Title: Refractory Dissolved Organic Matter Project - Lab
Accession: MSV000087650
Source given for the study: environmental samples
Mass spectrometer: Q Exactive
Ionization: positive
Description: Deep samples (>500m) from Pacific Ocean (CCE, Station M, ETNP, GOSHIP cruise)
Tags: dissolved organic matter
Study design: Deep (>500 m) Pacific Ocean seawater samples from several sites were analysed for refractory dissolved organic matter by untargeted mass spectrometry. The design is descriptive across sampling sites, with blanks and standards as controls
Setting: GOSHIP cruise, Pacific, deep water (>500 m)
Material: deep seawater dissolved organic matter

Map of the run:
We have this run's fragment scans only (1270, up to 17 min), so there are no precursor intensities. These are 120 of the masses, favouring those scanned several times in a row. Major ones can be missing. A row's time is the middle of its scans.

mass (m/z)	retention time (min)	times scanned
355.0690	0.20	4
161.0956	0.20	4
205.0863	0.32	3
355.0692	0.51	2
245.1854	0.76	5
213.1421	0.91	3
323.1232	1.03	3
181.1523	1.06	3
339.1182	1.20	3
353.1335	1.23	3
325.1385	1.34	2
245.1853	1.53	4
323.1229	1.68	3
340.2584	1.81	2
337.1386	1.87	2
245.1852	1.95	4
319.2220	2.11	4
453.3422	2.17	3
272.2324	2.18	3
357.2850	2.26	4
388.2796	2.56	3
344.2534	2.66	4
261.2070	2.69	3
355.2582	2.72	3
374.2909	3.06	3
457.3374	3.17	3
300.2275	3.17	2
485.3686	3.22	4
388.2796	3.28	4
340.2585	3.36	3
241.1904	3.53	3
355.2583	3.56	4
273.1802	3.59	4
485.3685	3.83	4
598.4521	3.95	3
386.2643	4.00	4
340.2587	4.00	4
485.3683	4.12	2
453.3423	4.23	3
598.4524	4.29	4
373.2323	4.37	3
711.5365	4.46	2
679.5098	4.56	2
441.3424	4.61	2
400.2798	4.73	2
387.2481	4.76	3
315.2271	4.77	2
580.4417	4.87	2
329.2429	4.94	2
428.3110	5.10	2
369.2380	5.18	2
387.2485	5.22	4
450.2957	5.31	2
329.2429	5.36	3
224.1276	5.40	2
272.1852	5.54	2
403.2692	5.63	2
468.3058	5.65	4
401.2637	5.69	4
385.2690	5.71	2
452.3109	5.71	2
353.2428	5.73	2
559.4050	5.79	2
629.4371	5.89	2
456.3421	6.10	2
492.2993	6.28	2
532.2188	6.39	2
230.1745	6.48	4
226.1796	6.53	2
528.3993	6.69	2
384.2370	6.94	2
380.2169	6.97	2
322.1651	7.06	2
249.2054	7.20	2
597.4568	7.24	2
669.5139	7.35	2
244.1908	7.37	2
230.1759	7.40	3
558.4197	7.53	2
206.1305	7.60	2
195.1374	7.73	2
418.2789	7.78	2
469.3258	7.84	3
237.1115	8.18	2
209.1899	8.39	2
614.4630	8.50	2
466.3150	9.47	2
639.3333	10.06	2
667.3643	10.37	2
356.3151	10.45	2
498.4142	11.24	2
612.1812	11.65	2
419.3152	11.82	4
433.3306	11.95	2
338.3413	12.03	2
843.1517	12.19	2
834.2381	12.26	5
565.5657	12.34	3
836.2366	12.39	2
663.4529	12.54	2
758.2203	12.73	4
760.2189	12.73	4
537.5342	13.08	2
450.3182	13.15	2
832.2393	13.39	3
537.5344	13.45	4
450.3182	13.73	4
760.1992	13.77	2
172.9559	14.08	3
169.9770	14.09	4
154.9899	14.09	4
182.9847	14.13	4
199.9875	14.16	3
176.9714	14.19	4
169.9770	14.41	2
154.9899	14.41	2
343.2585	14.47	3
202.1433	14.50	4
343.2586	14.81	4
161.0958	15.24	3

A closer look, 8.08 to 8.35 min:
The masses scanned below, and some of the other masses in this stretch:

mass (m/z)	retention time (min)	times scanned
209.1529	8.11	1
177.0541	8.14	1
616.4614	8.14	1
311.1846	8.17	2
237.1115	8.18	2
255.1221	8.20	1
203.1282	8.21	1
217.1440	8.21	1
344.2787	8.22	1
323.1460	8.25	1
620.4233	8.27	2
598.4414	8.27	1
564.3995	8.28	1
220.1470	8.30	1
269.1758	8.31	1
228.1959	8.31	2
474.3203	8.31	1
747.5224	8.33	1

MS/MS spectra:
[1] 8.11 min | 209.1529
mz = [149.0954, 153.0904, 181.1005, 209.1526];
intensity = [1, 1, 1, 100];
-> C13H21O2+; most likely C13H20O2 as [M+H]+. No structure assigned.
Fragment ions:
- 149.0954: C10H13O+ (C3H8O lost)
- 153.0904: C9H13O2+ (C4H8 lost)
- 209.1526: C13H21O2+ (precursor)

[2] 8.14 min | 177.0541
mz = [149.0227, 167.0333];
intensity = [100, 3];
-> Tentatively Monoethyl phthalate, CCOC(=O)c1ccccc1C(=O)O (C10H10O4, [M+H-H2O]+).
Fragment ions:
- 149.0227: C8H5O3+ (C2H4 lost)
Candidates for C10H10O4 [M+H-H2O]+, with the chance of each:
- Monoethyl phthalate, CCOC(=O)c1ccccc1C(=O)O: 0.57
- other: 0.43

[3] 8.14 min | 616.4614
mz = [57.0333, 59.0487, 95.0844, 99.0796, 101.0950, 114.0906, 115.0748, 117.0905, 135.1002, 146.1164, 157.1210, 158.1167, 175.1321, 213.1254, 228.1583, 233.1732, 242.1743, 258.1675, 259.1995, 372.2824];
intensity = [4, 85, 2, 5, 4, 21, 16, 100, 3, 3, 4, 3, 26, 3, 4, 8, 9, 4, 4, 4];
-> Ion formula C30H66NO11+; adduct and structure open. Likely class: Organooxygen compounds.
Fragment ions:
- 57.0333: C3H5O+
- 59.0487: C3H7O+
- 99.0796: C6H11O+
- 101.0950: C6H13O+
- 115.0748: C6H11O2+
- 117.0905: C6H13O2+
- 175.1321: C9H19O3+
- 228.1583: C12H22NO3+
- 233.1732: C12H25O4+
- 242.1743: C13H24NO3+

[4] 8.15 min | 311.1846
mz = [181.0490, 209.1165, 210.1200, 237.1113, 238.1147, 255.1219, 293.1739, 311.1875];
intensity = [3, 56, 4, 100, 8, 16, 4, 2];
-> Best ion formula, uncertain: C17H27O5+.
Fragment ions:
- 209.1165: C12H17O3+
- 237.1113: C13H17O4+ (C4H10O lost)
- 255.1219: C13H19O5+ (C4H8 lost)
- 311.1875: C17H27O5+ (precursor)

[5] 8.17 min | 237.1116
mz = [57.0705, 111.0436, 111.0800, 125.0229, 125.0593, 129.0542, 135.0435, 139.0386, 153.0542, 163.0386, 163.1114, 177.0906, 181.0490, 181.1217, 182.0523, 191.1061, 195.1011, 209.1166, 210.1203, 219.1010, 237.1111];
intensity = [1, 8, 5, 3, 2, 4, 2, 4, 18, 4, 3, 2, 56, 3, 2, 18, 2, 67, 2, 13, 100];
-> Ion formula C13H17O4+; adduct and structure open.
Fragment ions:
- 111.0436: C6H7O2+
- 111.0800: C7H11O+
- 125.0229: C6H5O3+
- 129.0542: C6H9O3+
- 139.0386: C7H7O3+ (C6H10O lost)
- 153.0542: C8H9O3+ (C5H8O lost)
- 163.0386: C9H7O3+ (C4H10O lost)
- 181.0490: C9H9O4+ (C4H8 lost)
- 191.1061: C12H15O2+ (CH2O2 lost)
- 209.1166: C12H17O3+ (CO lost)
- 219.1010: C13H15O3+ (H2O lost)
- 237.1111: C13H17O4+ (precursor)

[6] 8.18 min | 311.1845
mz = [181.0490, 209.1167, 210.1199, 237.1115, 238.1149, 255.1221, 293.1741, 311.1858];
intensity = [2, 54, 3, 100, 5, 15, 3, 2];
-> C17H27O5+; most likely C17H26O5 as [M+H]+. No structure assigned.
Fragment ions:
- 209.1167: C12H17O3+
- 237.1115: C13H17O4+ (C4H10O lost)
- 255.1221: C13H19O5+ (C4H8 lost)
- 311.1858: C17H27O5+ (precursor)

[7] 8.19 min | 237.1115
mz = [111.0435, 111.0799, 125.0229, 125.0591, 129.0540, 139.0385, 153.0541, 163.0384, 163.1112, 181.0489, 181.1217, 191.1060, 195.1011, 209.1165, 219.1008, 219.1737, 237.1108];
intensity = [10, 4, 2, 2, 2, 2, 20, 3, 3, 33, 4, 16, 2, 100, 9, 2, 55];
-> Ion formula C13H17O4+; adduct and structure open.
Fragment ions:
- 111.0435: C6H7O2+
- 153.0541: C8H9O3+ (C5H8O lost)
- 181.0489: C9H9O4+ (C4H8 lost)
- 191.1060: C12H15O2+ (CH2O2 lost)
- 209.1165: C12H17O3+ (CO lost)
- 219.1008: C13H15O3+ (H2O lost)
- 237.1108: C13H17O4+ (precursor)

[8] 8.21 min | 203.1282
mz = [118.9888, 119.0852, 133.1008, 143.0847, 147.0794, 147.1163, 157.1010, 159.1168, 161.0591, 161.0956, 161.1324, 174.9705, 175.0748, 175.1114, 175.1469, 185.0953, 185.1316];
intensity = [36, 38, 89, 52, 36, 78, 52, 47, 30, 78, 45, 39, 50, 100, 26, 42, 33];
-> Best ion formula, uncertain: C10H19O4+. May be an in-source fragment.

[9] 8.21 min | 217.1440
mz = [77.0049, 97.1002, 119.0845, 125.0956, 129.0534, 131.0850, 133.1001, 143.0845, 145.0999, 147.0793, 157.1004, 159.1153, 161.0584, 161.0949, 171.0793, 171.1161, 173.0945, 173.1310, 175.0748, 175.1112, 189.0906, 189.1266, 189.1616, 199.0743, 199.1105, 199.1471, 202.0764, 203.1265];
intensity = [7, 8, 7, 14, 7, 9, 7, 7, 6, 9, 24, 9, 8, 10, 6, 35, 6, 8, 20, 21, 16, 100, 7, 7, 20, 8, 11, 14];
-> C11H21O4+; most likely C11H20O4 as [M+H]+. No structure assigned.

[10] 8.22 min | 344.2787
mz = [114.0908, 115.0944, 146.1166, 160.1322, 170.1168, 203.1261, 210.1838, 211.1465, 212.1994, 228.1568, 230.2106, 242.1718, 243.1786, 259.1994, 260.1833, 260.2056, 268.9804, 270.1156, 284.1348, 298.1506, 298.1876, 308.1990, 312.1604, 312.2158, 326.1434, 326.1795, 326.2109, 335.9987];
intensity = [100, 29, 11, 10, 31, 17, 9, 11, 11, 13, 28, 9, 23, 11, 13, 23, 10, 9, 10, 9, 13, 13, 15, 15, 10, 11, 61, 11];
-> Best ion formula, uncertain: C19H38NO4+.

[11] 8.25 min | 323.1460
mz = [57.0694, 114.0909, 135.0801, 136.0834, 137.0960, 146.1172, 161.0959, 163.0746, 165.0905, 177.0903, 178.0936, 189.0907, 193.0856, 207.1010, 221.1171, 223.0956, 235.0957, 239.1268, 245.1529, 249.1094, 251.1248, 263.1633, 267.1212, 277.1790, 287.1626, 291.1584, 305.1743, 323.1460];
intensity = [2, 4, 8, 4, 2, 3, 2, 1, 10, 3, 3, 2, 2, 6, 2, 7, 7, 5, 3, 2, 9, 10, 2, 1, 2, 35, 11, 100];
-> Best ion formula, uncertain: C15H24NaO6+. A better scan would help confirm this.

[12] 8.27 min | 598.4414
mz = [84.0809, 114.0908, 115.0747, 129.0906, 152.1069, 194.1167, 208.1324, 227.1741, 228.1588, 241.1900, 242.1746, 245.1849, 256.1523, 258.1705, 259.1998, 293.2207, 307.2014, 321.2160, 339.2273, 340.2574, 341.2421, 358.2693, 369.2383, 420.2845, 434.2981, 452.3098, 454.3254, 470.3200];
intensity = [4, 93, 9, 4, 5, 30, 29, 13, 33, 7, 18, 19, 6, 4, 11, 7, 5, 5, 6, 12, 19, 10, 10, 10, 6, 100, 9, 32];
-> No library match. Tentative formulas, best first: C32H60N3O7+ 0.09. Low-mass fragments fit 115.0747 C6H11O2+, 114.0908 C6H12NO+.

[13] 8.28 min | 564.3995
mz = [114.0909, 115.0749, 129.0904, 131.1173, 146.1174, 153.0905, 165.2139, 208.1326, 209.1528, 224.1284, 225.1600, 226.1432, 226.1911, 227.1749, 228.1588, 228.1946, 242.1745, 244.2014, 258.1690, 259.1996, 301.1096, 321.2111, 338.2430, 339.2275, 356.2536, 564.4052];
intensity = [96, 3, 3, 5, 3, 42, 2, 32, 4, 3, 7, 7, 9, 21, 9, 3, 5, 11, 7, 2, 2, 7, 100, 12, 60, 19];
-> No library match. Tentative formulas, best first: C31H54N3O6+ 0.74. If C31H54N3O6+: fragments: 356.2536 C18H34N3O4+, 339.2275 C18H31N2O4+, 338.2430 C18H32N3O3+, 258.1690 C13H24NO4+, 244.2014 C12H26N3O2+, 242.1745 C13H24NO3+, 228.1588 C12H22NO3+, 227.1749 C12H23N2O2+, 226.1911 C12H24N3O+, 226.1432 C12H20NO3+, 209.1528 C13H21O2+, 208.1326 C12H18NO2+, 153.0905 C9H13O2+, 131.1173 C6H15N2O+, 114.0909 C6H12NO+.

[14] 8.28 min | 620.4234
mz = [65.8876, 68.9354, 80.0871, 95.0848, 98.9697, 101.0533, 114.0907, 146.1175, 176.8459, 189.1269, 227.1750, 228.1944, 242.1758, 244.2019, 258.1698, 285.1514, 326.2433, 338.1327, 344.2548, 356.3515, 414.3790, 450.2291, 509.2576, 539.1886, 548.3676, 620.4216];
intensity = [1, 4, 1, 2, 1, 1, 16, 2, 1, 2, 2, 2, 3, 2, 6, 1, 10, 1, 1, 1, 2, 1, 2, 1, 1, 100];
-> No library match. No confident formula. Low-mass fragments fit 146.1175 C7H16NO2+, 114.0907 C6H12NO+, 95.0848 C7H11+.

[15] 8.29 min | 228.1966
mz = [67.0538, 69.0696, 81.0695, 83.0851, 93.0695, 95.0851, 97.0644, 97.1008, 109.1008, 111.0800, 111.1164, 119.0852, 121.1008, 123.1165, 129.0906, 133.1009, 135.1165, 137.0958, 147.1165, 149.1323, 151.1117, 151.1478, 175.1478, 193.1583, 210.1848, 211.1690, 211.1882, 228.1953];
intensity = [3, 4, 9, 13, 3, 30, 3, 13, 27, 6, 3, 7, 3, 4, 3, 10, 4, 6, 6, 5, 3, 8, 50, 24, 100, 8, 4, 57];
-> C13H26NO2+; most likely C13H25NO2 as [M+H]+. No structure assigned. Likely class: Fatty Acyls.
Fragment ions:
- 81.0695: C6H9+
- 83.0851: C6H11+
- 95.0851: C7H11+
- 97.1008: C7H13+
- 109.1008: C8H13+
- 111.0800: C7H11O+
- 119.0852: C9H11+
- 123.1165: C9H15+
- 133.1009: C10H13+
- 147.1165: C11H15+
- 149.1323: C11H17+
- 151.1478: C11H19+ (C2H7NO2 lost)
- 175.1478: C13H19+ (2 H2O + NH3 lost)
- 193.1583: C13H21O+ (H2O + NH3 lost)
- 210.1848: C13H24NO+ (H2O lost)
- 211.1690: C13H23O2+ (NH3 lost)
- 228.1953: C13H26NO2+ (precursor)
Candidates for C13H25NO2 [M+H]+, with the chance of each:
- 13-aminotridec-8-enoic acid, NCCCCC=CCCCCCCC(=O)O: 0.32
- other: 0.68

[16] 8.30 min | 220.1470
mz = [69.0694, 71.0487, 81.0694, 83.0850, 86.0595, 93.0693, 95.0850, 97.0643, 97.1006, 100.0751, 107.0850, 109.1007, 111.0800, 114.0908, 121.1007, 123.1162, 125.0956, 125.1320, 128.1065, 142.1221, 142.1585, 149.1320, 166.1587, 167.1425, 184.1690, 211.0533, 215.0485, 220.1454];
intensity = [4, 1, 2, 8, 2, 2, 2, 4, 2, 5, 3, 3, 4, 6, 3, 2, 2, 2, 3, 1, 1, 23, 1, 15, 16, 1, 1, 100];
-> Best ion formula, uncertain: C11H23ClNO+.
Fragment ions:
- 69.0694: C5H9+
- 81.0694: C6H9+
- 83.0850: C6H11+
- 86.0595: C4H8NO+
- 93.0693: C7H9+
- 95.0850: C7H11+
- 97.0643: C6H9O+
- 97.1006: C7H13+
- 100.0751: C5H10NO+
- 107.0850: C8H11+
- 109.1007: C8H13+
- 111.0800: C7H11O+
- 114.0908: C6H12NO+
- 123.1162: C9H15+
- 125.1320: C9H17+ (C2H6ClNO lost)
- 128.1065: C7H14NO+ (C4H9Cl lost)
- 142.1221: C8H16NO+ (C3H7Cl lost)
- 142.1585: C9H20N+ (C2H3ClO lost)
- 184.1690: C11H22NO+ (HCl lost)
- 220.1454: C11H23ClNO+ (precursor)

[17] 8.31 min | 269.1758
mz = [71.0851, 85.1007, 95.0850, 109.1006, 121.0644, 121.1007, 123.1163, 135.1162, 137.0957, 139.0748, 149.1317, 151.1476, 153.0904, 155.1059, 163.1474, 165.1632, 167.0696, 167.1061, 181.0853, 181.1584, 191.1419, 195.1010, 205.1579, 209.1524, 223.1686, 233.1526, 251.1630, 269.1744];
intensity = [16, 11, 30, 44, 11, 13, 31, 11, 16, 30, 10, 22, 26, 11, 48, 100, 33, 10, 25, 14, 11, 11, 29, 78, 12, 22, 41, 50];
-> Ion formula C15H25O4+; adduct and structure open.
Fragment ions:
- 71.0851: C5H11+
- 85.1007: C6H13+
- 95.0850: C7H11+
- 109.1006: C8H13+
- 121.0644: C8H9O+
- 121.1007: C9H13+
- 123.1163: C9H15+
- 135.1162: C10H15+
- 137.0957: C9H13O+
- 139.0748: C8H11O2+
- 149.1317: C11H17+
- 151.1476: C11H19+
- 153.0904: C9H13O2+
- 155.1059: C9H15O2+
- 163.1474: C12H19+
- 165.1632: C12H21+
- 167.0696: C9H11O3+
- 167.1061: C10H15O2+
- 181.0853: C10H13O3+ (C5H12O lost)
- 181.1584: C12H21O+ (C3H4O3 lost)
- 191.1419: C13H19O+ (C2H6O3 lost)
- 195.1010: C11H15O3+ (C4H10O lost)
- 205.1579: C14H21O+ (CH2O2 + H2O lost)
- 209.1524: C13H21O2+ (C2H4O2 lost)
- 223.1686: C14H23O2+ (CH2O2 lost)
- 233.1526: C15H21O2+ (2 H2O lost)
- 251.1630: C15H23O3+ (H2O lost)
- 269.1744: C15H25O4+ (precursor)

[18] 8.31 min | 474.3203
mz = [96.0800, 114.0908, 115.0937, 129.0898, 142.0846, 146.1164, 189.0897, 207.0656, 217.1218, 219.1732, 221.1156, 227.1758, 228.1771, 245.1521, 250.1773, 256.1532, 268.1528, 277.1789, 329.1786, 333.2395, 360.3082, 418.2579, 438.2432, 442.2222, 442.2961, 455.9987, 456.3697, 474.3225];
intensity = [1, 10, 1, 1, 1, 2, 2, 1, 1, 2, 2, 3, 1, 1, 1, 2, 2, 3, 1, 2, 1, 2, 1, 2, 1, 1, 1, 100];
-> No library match. No confident formula. Mass differences fit C4H8 to 418.2579. Low-mass fragments fit 114.0908 C6H12NO+, 96.0800 C6H10N+.

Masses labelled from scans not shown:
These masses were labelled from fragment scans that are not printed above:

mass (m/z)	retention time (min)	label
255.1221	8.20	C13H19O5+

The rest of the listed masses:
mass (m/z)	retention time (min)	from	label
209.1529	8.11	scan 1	probably C13H20O2 [M+H]+
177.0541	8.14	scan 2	tentatively Monoethyl phthalate, C10H10O4 [M+H-H2O]+, usually a lab contaminant
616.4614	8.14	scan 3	C30H66NO11+
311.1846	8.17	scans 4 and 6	probably C17H26O5 [M+H]+
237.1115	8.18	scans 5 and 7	C13H17O4+
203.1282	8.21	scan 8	tentatively C10H19O4+
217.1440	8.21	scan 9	probably C11H20O4 [M+H]+
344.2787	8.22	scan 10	tentatively C19H38NO4+
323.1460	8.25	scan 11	tentatively C15H24NaO6+
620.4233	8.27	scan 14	unknown
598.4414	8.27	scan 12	unknown
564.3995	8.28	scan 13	unknown
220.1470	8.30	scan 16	tentatively C11H23ClNO+
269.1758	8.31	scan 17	C15H25O4+
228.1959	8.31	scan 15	probably C13H25NO2 [M+H]+
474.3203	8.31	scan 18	unknown
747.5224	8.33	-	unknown